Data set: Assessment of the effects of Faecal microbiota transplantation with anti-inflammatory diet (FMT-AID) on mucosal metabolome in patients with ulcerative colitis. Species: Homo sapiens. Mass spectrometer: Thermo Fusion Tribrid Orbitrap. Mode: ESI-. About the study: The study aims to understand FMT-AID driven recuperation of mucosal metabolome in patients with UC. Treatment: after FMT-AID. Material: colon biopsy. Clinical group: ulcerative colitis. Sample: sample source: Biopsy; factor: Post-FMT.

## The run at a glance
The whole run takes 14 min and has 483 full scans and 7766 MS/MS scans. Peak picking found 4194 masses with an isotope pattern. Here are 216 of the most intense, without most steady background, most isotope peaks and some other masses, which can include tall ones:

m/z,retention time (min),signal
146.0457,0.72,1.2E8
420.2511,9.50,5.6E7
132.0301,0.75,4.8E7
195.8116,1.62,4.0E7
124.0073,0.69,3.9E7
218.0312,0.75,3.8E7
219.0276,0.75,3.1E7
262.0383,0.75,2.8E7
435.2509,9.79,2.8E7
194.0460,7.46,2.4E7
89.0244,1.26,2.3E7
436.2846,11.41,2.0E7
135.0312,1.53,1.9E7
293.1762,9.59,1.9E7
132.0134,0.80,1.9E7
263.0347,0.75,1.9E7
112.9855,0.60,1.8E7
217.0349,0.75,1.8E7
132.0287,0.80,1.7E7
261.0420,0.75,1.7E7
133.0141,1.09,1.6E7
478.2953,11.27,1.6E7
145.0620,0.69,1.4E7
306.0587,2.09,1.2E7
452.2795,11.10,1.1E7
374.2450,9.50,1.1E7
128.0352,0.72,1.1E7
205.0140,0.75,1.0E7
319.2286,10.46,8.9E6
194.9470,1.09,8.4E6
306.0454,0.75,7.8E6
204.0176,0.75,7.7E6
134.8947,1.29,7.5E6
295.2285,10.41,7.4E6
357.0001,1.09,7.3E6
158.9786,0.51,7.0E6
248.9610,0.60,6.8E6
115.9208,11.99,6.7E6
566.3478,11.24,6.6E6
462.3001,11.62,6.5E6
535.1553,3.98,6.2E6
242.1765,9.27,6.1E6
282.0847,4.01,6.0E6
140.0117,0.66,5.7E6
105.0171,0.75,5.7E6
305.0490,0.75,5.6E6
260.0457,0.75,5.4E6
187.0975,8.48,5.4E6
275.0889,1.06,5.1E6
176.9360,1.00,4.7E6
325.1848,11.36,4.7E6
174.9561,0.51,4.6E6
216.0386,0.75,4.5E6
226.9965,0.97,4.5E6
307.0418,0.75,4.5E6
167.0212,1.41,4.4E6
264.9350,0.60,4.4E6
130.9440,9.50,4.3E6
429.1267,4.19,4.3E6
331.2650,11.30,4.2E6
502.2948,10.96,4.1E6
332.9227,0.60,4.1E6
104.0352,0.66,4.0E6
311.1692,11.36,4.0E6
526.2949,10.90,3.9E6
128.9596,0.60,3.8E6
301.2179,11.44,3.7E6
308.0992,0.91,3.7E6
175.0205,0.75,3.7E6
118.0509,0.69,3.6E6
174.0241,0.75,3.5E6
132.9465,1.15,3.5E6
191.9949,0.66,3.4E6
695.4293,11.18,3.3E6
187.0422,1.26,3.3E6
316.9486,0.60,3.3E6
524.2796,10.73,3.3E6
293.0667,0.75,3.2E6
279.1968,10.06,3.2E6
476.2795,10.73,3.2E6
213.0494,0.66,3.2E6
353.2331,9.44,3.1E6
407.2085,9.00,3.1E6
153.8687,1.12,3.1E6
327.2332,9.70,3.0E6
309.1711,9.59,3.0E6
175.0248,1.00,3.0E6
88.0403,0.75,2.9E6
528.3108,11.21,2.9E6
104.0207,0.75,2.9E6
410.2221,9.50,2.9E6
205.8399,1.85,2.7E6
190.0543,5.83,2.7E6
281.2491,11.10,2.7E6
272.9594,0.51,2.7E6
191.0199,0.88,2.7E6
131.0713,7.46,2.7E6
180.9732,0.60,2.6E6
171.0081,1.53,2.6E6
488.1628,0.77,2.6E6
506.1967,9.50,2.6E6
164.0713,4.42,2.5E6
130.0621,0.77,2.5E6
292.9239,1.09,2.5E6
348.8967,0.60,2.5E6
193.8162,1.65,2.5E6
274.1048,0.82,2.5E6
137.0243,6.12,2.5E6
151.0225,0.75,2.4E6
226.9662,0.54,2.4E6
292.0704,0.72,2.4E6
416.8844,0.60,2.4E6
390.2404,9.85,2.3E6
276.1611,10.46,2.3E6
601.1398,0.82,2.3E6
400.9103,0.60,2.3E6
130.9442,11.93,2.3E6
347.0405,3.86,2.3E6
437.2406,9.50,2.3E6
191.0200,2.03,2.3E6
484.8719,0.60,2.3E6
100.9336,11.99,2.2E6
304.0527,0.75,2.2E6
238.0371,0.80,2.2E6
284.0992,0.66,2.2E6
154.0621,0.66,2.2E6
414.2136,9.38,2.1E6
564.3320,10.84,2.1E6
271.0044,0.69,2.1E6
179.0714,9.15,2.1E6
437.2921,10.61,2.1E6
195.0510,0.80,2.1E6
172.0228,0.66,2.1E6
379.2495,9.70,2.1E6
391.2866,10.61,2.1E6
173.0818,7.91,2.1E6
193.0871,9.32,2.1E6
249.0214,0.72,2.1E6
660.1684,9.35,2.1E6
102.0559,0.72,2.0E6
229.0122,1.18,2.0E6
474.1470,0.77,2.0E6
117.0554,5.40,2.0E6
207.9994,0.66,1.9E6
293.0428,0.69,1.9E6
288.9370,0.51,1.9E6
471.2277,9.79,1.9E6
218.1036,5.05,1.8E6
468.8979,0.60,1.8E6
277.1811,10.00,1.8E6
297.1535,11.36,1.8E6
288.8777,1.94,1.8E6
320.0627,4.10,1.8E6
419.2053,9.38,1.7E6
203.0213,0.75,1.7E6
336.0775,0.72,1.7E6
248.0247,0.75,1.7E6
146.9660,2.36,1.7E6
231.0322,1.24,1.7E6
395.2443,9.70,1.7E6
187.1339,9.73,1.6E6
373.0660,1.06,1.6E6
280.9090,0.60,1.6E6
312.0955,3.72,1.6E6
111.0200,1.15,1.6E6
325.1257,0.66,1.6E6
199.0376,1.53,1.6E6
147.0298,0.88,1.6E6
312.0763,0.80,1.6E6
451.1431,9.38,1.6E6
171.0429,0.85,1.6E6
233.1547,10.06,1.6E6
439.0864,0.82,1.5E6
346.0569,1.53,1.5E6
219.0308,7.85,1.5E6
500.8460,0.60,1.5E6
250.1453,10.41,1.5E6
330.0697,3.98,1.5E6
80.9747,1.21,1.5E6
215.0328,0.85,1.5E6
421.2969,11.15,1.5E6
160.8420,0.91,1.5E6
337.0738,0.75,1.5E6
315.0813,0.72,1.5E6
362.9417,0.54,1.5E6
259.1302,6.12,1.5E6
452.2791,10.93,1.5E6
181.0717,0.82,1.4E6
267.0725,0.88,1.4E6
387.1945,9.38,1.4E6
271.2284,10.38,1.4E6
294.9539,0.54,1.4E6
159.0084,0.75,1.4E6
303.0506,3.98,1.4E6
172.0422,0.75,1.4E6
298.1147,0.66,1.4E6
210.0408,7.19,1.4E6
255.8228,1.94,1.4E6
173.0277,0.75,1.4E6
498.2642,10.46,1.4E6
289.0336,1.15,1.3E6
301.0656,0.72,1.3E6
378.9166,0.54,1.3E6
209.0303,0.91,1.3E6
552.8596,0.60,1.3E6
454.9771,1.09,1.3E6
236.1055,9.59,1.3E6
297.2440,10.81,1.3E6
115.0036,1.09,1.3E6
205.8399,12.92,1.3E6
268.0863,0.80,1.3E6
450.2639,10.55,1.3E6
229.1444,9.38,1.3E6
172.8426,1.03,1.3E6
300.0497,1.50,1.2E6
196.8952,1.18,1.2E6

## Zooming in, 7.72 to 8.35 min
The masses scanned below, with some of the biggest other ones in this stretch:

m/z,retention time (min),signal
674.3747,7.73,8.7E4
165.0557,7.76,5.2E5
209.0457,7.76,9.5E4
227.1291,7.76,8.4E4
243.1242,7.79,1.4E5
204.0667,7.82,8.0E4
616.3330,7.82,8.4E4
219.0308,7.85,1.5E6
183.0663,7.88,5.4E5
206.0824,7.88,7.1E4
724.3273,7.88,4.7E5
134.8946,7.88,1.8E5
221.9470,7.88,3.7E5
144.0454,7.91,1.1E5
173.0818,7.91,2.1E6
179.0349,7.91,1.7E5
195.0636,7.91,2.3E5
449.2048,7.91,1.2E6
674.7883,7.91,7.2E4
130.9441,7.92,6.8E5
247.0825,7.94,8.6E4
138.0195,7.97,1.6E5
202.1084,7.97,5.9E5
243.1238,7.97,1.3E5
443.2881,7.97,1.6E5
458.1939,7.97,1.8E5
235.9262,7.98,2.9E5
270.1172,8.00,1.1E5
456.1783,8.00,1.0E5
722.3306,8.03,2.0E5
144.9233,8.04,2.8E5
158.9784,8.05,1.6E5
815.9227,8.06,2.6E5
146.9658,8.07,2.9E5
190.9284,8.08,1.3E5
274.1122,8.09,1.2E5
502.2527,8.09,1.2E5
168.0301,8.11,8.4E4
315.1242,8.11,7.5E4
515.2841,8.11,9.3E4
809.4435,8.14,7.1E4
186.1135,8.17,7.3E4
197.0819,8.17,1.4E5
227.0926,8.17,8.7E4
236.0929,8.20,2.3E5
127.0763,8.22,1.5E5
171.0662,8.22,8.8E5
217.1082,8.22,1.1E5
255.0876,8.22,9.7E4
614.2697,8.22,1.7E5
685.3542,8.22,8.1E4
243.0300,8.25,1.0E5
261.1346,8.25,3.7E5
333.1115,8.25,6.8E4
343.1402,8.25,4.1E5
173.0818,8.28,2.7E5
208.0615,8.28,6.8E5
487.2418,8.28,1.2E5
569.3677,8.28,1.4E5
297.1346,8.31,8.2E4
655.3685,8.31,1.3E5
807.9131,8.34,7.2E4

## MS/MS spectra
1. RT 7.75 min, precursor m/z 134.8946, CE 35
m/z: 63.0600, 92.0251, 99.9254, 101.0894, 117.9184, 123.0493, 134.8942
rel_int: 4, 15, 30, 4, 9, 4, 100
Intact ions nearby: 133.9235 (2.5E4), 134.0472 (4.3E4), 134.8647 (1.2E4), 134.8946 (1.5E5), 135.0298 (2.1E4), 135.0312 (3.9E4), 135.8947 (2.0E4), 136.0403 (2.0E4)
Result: Likely inorganic or metal-containing ion. Confidence 0.80.

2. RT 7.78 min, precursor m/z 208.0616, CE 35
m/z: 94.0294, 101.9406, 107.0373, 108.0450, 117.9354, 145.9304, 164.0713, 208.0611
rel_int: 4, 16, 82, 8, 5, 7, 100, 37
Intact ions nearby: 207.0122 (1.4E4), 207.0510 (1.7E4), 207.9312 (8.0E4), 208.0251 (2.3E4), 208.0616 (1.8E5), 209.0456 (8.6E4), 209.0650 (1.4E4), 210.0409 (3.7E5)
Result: [M-H]- of C10H11NO4; best candidate, uncertain: 2-hydroxy-5-(propanoylamino)benzoic acid, CCC(=O)Nc1ccc(O)c(C(=O)O)c1. Confidence 0.67.
Structure candidates for C10H11NO4 [M-H]-, most likely first: 2-hydroxy-5-(propanoylamino)benzoic acid, CCC(=O)Nc1ccc(O)c(C(=O)O)c1 0.67; not listed 0.33
Fragment ions: m/z 94.0294 C5H4NO-; m/z 107.0373 C6H5NO-•; m/z 108.0450 C6H6NO-; m/z 164.0713 C9H10NO2- (loss of CO2); m/z 208.0611 C10H10NO4- precursor

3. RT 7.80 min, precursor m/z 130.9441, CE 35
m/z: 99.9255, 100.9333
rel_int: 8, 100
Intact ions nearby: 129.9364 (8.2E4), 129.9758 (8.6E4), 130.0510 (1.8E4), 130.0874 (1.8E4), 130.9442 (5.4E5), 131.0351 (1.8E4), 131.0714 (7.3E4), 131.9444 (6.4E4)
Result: Likely inorganic or metal-containing ion. Confidence 0.80.

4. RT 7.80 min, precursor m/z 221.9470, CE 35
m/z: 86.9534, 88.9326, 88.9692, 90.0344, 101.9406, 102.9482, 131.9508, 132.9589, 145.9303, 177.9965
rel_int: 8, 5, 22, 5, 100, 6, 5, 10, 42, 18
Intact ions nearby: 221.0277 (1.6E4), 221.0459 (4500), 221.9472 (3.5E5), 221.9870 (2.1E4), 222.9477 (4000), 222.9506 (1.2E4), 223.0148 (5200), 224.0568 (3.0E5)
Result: Likely inorganic or metal-containing ion. Confidence 0.80.

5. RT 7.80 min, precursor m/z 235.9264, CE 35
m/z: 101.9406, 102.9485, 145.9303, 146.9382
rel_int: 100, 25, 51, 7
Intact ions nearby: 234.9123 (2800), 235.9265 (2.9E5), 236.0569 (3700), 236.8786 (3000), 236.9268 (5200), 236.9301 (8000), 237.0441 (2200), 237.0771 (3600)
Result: Likely inorganic or metal-containing ion. Confidence 0.80.

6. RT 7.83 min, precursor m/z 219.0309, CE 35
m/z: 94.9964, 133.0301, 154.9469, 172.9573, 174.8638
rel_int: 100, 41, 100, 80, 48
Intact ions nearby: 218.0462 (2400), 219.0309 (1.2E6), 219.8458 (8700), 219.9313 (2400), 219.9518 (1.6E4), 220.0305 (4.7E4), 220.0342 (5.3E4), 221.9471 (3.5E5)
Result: Likely inorganic or metal-containing ion. Confidence 0.65.

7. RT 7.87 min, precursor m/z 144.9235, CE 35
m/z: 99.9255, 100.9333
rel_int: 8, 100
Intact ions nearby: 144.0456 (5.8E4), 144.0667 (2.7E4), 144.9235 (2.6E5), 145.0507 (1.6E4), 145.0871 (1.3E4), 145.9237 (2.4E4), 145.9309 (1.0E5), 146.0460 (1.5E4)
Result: Likely inorganic or metal-containing ion. Confidence 0.80.

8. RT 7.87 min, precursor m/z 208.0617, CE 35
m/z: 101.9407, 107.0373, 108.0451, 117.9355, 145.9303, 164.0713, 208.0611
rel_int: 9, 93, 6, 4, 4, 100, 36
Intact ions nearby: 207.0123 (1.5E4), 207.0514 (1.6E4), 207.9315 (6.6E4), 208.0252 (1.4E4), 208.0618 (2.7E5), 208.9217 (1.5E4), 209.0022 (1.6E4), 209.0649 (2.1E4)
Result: [M-H]- of C10H11NO4; best candidate, uncertain: 2-hydroxy-5-(propanoylamino)benzoic acid, CCC(=O)Nc1ccc(O)c(C(=O)O)c1. Confidence 0.67.
Structure candidates for C10H11NO4 [M-H]-, most likely first: 2-hydroxy-5-(propanoylamino)benzoic acid, CCC(=O)Nc1ccc(O)c(C(=O)O)c1 0.67; not listed 0.33
Fragment ions: m/z 107.0373 C6H5NO-•; m/z 108.0451 C6H6NO-; m/z 164.0713 C9H10NO2- (loss of CO2); m/z 208.0611 C10H10NO4- precursor

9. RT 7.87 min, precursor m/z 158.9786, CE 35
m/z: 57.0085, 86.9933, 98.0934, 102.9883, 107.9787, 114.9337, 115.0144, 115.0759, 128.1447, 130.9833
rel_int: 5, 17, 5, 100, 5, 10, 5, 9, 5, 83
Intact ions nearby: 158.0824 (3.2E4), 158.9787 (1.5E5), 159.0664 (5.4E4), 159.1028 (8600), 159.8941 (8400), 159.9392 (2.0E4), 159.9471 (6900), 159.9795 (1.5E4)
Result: Likely magnesium adduct ion: MgC3H3O6-. Confidence 0.86.

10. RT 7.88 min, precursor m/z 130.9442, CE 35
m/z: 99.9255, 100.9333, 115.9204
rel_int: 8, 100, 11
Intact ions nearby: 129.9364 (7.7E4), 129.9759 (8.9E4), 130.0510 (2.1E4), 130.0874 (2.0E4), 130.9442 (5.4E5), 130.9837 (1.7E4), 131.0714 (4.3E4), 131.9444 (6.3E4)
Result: Likely inorganic or metal-containing ion. Confidence 0.80.

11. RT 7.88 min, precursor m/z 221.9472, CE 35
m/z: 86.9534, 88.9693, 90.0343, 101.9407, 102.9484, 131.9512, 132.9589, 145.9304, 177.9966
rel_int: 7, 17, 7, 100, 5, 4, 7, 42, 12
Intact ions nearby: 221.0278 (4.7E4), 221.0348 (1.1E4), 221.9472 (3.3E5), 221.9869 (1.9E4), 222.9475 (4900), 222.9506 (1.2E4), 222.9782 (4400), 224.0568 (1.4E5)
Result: Likely inorganic or metal-containing ion. Confidence 0.80.

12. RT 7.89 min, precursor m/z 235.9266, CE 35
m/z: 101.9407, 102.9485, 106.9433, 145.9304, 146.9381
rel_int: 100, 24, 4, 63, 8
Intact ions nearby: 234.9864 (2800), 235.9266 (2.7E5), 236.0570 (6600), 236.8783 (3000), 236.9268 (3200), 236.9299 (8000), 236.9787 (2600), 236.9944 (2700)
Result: Likely inorganic or metal-containing ion. Confidence 0.80.

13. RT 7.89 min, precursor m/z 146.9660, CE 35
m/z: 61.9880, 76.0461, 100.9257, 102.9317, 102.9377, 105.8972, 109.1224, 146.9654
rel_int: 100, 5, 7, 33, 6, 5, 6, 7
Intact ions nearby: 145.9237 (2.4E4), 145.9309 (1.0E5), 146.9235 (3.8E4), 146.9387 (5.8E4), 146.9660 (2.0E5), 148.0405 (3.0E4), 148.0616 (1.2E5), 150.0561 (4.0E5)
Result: Likely inorganic or metal-containing ion. A better scan would help confirm this. Confidence 0.78.

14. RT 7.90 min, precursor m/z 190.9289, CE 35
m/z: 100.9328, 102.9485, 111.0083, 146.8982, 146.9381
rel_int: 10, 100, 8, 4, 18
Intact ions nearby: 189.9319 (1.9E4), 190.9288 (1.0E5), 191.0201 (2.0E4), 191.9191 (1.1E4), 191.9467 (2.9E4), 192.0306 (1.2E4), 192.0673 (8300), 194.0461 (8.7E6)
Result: Likely inorganic or metal-containing ion. Confidence 0.80.

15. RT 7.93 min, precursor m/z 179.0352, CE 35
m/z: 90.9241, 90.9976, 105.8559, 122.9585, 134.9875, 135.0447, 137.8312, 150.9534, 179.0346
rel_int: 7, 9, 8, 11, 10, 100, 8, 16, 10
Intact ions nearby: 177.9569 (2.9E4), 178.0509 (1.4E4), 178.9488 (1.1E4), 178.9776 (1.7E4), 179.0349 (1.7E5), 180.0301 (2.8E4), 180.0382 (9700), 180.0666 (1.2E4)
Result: Ion C9H7O4-, likely [M-H]- of C9H8O4; structure open. Confidence 0.95.
Fragment ions: m/z 135.0447 C8H7O2- (loss of CO2); m/z 179.0346 C9H7O4- precursor

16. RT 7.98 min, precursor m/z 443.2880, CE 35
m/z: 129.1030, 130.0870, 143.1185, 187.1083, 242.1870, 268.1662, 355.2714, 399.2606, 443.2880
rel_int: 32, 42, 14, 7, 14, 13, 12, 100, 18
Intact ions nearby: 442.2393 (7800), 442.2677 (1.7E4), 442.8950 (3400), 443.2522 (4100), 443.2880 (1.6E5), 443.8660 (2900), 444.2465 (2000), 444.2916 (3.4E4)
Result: Ion C21H39N4O6-, likely [M-H]- of C21H40N4O6; structure open. Confidence 0.99.
Fragment ions: m/z 129.1030 C6H13N2O-; m/z 130.0870 C6H12NO2-; m/z 143.1185 C7H15N2O-; m/z 187.1083 C8H15N2O3-; m/z 242.1870 C12H24N3O2-; m/z 268.1662 C13H22N3O3-; m/z 399.2606 C19H35N4O5- (loss of C2H4O); m/z 443.2880 C21H39N4O6- precursor

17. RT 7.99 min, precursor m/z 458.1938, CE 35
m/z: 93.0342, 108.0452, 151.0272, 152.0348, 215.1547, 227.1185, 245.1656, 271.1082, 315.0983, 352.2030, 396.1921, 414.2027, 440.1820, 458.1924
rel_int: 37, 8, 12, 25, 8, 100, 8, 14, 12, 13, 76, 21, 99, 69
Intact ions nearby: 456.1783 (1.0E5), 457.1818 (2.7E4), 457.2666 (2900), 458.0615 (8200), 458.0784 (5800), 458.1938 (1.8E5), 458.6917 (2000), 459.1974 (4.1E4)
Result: Best formula C23H29N3O7 as [M-H]-; not identified further.
Fragment ions: m/z 93.0342 C6H5O-; m/z 108.0452 C6H6NO-; m/z 151.0272 C7H5NO3-•; m/z 152.0348 C7H6NO3-; m/z 215.1547 C14H19N2-; m/z 227.1185 C14H15N2O-; m/z 245.1656 C15H21N2O-; m/z 271.1082 C15H15N2O3-; m/z 315.0983 C16H15N2O5-; m/z 352.2030 C21H26N3O2-; m/z 396.1921 C22H26N3O4- (loss of CH2O3); m/z 414.2027 C22H28N3O5- (loss of CO2); m/z 440.1820 C23H26N3O6- (loss of H2O); m/z 458.1924 C23H28N3O7- precursor

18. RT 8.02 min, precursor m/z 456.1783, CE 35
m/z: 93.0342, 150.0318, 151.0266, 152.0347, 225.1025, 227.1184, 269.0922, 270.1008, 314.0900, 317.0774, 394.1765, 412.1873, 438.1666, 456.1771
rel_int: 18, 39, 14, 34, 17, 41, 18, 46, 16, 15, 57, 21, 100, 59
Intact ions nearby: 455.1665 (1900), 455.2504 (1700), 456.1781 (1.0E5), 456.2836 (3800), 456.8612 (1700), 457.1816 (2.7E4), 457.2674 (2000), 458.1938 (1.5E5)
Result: Tentative composition C23H26N3O7-. Confidence 0.86.
Structure candidates for C23H27N3O7 [M-H]-, most likely first: Tyr-Glu-Phe, NC(Cc1ccc(O)cc1)C(=O)NC(CCC(=O)O)C(=O)NC(Cc1ccccc1)C(=O)O 0.05; Glu-Phe-Tyr, NC(CCC(=O)O)C(=O)NC(Cc1ccccc1)C(=O)NC(Cc1ccc(O)cc1)C(=O)O 0.03; Glu-Tyr-Phe, NC(CCC(=O)O)C(=O)NC(Cc1ccc(O)cc1)C(=O)NC(Cc1ccccc1)C(=O)O 0.03; not listed 0.89
Fragment ions: m/z 93.0342 C6H5O-; m/z 150.0318 C8H6O3-•; m/z 151.0266 C7H5NO3-•; m/z 152.0347 C7H6NO3-; m/z 225.1025 C14H13N2O-; m/z 227.1184 C14H15N2O-; m/z 269.0922 C15H13N2O3-; m/z 270.1008 C15H14N2O3-•; m/z 314.0900 C16H14N2O5-•; m/z 317.0774 C15H13N2O6-; m/z 394.1765 C22H24N3O4- (loss of CH2O3); m/z 412.1873 C22H26N3O5- (loss of CO2); m/z 438.1666 C23H24N3O6- (loss of H2O); m/z 456.1771 C23H26N3O7- precursor

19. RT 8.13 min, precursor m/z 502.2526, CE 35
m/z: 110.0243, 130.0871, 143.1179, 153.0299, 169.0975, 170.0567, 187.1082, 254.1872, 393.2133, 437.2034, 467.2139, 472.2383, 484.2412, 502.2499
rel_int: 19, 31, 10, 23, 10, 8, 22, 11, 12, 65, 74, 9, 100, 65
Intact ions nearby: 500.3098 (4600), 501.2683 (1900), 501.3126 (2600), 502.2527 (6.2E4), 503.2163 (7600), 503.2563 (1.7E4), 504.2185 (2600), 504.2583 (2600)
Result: Ion C21H36N5O9-, likely [M-H]- of C21H37N5O9; structure open. Confidence 0.99.
Fragment ions: m/z 110.0243 C5H4NO2-; m/z 130.0871 C6H12NO2-; m/z 143.1179 C7H15N2O-; m/z 153.0299 C6H5N2O3-; m/z 169.0975 C8H13N2O2-; m/z 170.0567 C6H8N3O3-; m/z 187.1082 C8H15N2O3-; m/z 254.1872 C13H24N3O2-; m/z 437.2034 C20H29N4O7-; m/z 467.2139 C21H31N4O8- (loss of H2O + NH3); m/z 472.2383 C20H34N5O8- (loss of CH2O); m/z 484.2412 C21H34N5O8- (loss of H2O); m/z 502.2499 C21H36N5O9- precursor

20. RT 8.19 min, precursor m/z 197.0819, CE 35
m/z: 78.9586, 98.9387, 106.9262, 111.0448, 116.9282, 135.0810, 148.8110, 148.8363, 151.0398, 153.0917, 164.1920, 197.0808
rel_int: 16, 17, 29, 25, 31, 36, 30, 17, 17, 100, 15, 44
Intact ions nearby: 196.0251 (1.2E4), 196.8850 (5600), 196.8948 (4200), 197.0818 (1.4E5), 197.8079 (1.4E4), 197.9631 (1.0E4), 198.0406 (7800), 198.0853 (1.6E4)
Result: Composition C10H13O4-; not identified further. Confidence 0.99.
Fragment ions: m/z 111.0448 C6H7O2- (loss of C4H6O2); m/z 135.0810 C9H11O- (loss of CH2O3); m/z 151.0398 C8H7O3- (loss of C2H6O); m/z 153.0917 C9H13O2- (loss of CO2); m/z 197.0808 C10H13O4- precursor

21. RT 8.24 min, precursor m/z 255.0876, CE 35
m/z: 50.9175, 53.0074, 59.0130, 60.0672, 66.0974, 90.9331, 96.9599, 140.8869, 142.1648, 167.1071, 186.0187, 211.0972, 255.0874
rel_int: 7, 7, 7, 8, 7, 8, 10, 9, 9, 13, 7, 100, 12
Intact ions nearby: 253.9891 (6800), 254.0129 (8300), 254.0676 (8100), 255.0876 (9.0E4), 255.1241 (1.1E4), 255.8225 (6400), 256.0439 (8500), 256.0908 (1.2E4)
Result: Composition C12H15O6-; not identified further. Confidence 0.94.
Structure candidates for C12H16O6 [M-H]-, most likely first: Threo-Telfairic acid, CCC(=CC=CC(C(=O)O)C(C)C(=O)O)C(=O)O 0.13; CCC(O)c1oc(CCC(=O)O)c(C(=O)O)c1C 0.04; 1,4-diethyl-2,5-dioxocyclohexane-1,4-dicarboxylic acid, CCC1(C(=O)O)CC(=O)C(CC)(C(=O)O)CC1=O 0.04; not listed 0.79
Fragment ions: m/z 59.0130 C2H3O2-; m/z 167.1071 C10H15O2- (loss of C2O4); m/z 211.0972 C11H15O4- (loss of CO2); m/z 255.0874 C12H15O6- precursor

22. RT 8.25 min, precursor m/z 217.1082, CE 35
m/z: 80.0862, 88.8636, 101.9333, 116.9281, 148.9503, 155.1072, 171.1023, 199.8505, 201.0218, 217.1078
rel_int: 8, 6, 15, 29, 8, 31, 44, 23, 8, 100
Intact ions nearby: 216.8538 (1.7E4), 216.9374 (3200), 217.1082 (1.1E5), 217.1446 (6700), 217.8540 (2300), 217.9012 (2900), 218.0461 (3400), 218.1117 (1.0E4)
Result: Composition C10H17O5-; not identified further. A better scan would help confirm this.

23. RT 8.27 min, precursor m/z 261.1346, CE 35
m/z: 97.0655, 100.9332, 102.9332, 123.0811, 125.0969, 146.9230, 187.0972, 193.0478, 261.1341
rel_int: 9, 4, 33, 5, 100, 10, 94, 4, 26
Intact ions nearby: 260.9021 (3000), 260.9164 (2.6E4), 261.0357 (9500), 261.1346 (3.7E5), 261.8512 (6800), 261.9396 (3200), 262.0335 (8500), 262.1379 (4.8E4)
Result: Composition C12H21O6-; not identified further. Confidence 1.00.
Fragment ions: m/z 97.0655 C6H9O-; m/z 123.0811 C8H11O-; m/z 125.0969 C8H13O-; m/z 187.0972 C9H15O4- (loss of C3H6O2); m/z 261.1341 C12H21O6- precursor

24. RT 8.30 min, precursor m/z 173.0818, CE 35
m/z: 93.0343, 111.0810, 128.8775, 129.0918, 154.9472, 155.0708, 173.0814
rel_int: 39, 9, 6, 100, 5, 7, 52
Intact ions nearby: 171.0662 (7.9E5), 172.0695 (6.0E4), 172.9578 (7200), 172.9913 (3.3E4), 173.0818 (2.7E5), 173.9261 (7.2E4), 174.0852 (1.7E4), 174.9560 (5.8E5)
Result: Composition C8H13O4-; not identified further. Confidence 1.00.
Fragment ions: m/z 93.0343 C6H5O-; m/z 111.0810 C7H11O- (loss of CH2O3); m/z 129.0918 C7H13O2- (loss of CO2); m/z 155.0708 C8H11O3- (loss of H2O); m/z 173.0814 C8H13O4- precursor

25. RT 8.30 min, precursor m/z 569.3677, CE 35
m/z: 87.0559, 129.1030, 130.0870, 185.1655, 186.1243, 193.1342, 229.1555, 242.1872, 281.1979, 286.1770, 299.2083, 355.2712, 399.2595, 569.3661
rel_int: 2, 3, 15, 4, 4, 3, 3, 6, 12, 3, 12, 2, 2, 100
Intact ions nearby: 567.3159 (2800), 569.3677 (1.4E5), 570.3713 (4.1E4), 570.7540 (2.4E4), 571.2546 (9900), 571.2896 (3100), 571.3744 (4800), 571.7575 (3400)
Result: Ion C27H49N6O7-, likely [M-H]- of C27H50N6O7; structure open. Confidence 0.99.
Fragment ions: m/z 87.0559 C3H7N2O-; m/z 129.1030 C6H13N2O-; m/z 130.0870 C6H12NO2-; m/z 185.1655 C10H21N2O-; m/z 186.1243 C8H16N3O2-; m/z 193.1342 C11H17N2O-; m/z 229.1555 C11H21N2O3-; m/z 242.1872 C12H24N3O2-; m/z 281.1979 C14H25N4O2-; m/z 286.1770 C13H24N3O4-; m/z 299.2083 C14H27N4O3-; m/z 355.2712 C18H35N4O3-; m/z 399.2595 C19H35N4O5-; m/z 569.3661 C27H49N6O7- precursor

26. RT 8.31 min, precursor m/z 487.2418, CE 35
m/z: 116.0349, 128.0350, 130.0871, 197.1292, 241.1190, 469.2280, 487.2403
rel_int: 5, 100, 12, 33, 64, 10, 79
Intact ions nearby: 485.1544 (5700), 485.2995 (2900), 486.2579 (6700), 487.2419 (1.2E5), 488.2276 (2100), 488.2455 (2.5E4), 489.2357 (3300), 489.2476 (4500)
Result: Ion C21H35N4O9-, likely [M-H]- of C21H36N4O9; structure open. Confidence 0.95.
Fragment ions: m/z 116.0349 C4H6NO3-; m/z 128.0350 C5H6NO3-; m/z 130.0871 C6H12NO2-; m/z 197.1292 C10H17N2O2-; m/z 241.1190 C11H17N2O4-; m/z 469.2280 C21H33N4O8- (loss of H2O); m/z 487.2403 C21H35N4O9- precursor

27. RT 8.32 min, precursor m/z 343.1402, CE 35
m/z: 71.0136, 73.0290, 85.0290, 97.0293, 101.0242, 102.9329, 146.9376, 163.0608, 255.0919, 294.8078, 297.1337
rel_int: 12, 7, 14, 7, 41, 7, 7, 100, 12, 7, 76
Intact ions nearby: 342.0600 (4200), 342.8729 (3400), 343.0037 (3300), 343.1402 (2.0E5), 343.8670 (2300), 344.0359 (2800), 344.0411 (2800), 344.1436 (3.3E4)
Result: Composition C16H23O8-; not identified further. Confidence 1.00.
Fragment ions: m/z 71.0136 C3H3O2-; m/z 73.0290 C3H5O2-; m/z 85.0290 C4H5O2-; m/z 97.0293 C5H5O2-; m/z 101.0242 C4H5O3-; m/z 163.0608 C6H11O5-; m/z 297.1337 C15H21O6- (loss of CH2O2)

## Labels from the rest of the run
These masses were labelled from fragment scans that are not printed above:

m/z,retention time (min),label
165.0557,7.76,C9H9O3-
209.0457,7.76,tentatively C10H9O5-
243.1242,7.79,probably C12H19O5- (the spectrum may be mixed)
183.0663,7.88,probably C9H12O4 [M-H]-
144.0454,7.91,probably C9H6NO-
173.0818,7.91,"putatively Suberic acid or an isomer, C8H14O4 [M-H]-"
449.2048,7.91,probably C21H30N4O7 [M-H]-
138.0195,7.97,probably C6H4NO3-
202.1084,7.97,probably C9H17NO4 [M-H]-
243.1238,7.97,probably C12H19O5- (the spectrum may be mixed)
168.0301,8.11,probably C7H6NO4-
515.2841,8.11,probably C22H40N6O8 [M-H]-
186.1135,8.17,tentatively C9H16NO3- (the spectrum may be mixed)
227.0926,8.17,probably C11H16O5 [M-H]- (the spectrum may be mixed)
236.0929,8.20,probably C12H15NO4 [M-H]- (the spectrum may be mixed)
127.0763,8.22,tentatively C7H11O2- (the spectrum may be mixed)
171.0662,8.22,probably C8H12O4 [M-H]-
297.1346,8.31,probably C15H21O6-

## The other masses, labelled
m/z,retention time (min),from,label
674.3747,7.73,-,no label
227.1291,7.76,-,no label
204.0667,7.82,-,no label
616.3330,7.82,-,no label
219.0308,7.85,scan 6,probably an inorganic or metal-containing ion
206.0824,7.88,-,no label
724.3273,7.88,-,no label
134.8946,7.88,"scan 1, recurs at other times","probably an inorganic or metal-containing ion (perhaps background, or a peak's tail)"
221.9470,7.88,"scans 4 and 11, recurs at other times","probably an inorganic or metal-containing ion (perhaps background, or a peak's tail)"
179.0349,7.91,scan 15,probably C9H8O4 [M-H]-
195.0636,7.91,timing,probably [M+Na-2H]- of the molecule that gives 173.0818 (putatively Suberic acid or an isomer)
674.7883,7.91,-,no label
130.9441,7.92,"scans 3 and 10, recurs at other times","probably an inorganic or metal-containing ion (perhaps background, or a peak's tail)"
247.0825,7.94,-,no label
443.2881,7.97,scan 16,probably C21H40N4O6 [M-H]-
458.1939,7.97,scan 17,probably C23H29N3O7 [M-H]-
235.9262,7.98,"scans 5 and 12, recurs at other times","probably an inorganic or metal-containing ion (perhaps background, or a peak's tail)"
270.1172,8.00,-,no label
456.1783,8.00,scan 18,tentatively C23H26N3O7-
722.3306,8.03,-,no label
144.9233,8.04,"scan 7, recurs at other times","probably an inorganic or metal-containing ion (perhaps background, or a peak's tail)"
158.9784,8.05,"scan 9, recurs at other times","probably a magnesium adduct ion (perhaps background, or a peak's tail)"
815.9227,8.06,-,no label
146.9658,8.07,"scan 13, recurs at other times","probably an inorganic or metal-containing ion (perhaps background, or a peak's tail)"
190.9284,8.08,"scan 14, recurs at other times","probably an inorganic or metal-containing ion (perhaps background, or a peak's tail)"
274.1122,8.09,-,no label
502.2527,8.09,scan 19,probably C21H37N5O9 [M-H]-
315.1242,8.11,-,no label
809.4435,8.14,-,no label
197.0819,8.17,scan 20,C10H13O4-
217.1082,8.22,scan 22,probably C10H17O5-
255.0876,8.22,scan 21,C12H15O6-
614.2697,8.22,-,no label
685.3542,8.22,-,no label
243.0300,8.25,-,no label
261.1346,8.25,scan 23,C12H21O6-
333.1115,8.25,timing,probably [M+Cl]- of the molecule that gives 297.1346 (C15H22O6)
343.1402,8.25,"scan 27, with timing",probably [M+HCOO]- of the molecule that gives 297.1346 (C15H22O6)
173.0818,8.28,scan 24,C8H13O4-
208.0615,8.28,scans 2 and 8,"tentatively 2-hydroxy-5-(propanoylamino)benzoic acid, C10H11NO4 [M-H]-"
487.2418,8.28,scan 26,probably C21H36N4O9 [M-H]-
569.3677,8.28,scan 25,probably C27H50N6O7 [M-H]-
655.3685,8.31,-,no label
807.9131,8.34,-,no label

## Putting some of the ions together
- At 7.91 min, 2 masses probably come from one molecule, putatively Suberic acid or an isomer (C8H14O4): 173.0818 [M-H]- and 195.0636 [M+Na-2H]-.
- At 8.31 min, 3 masses probably come from one molecule, C15H22O6: 297.1346 [M-H]-, 343.1402 [M+HCOO]- and 333.1115 [M+Cl]-.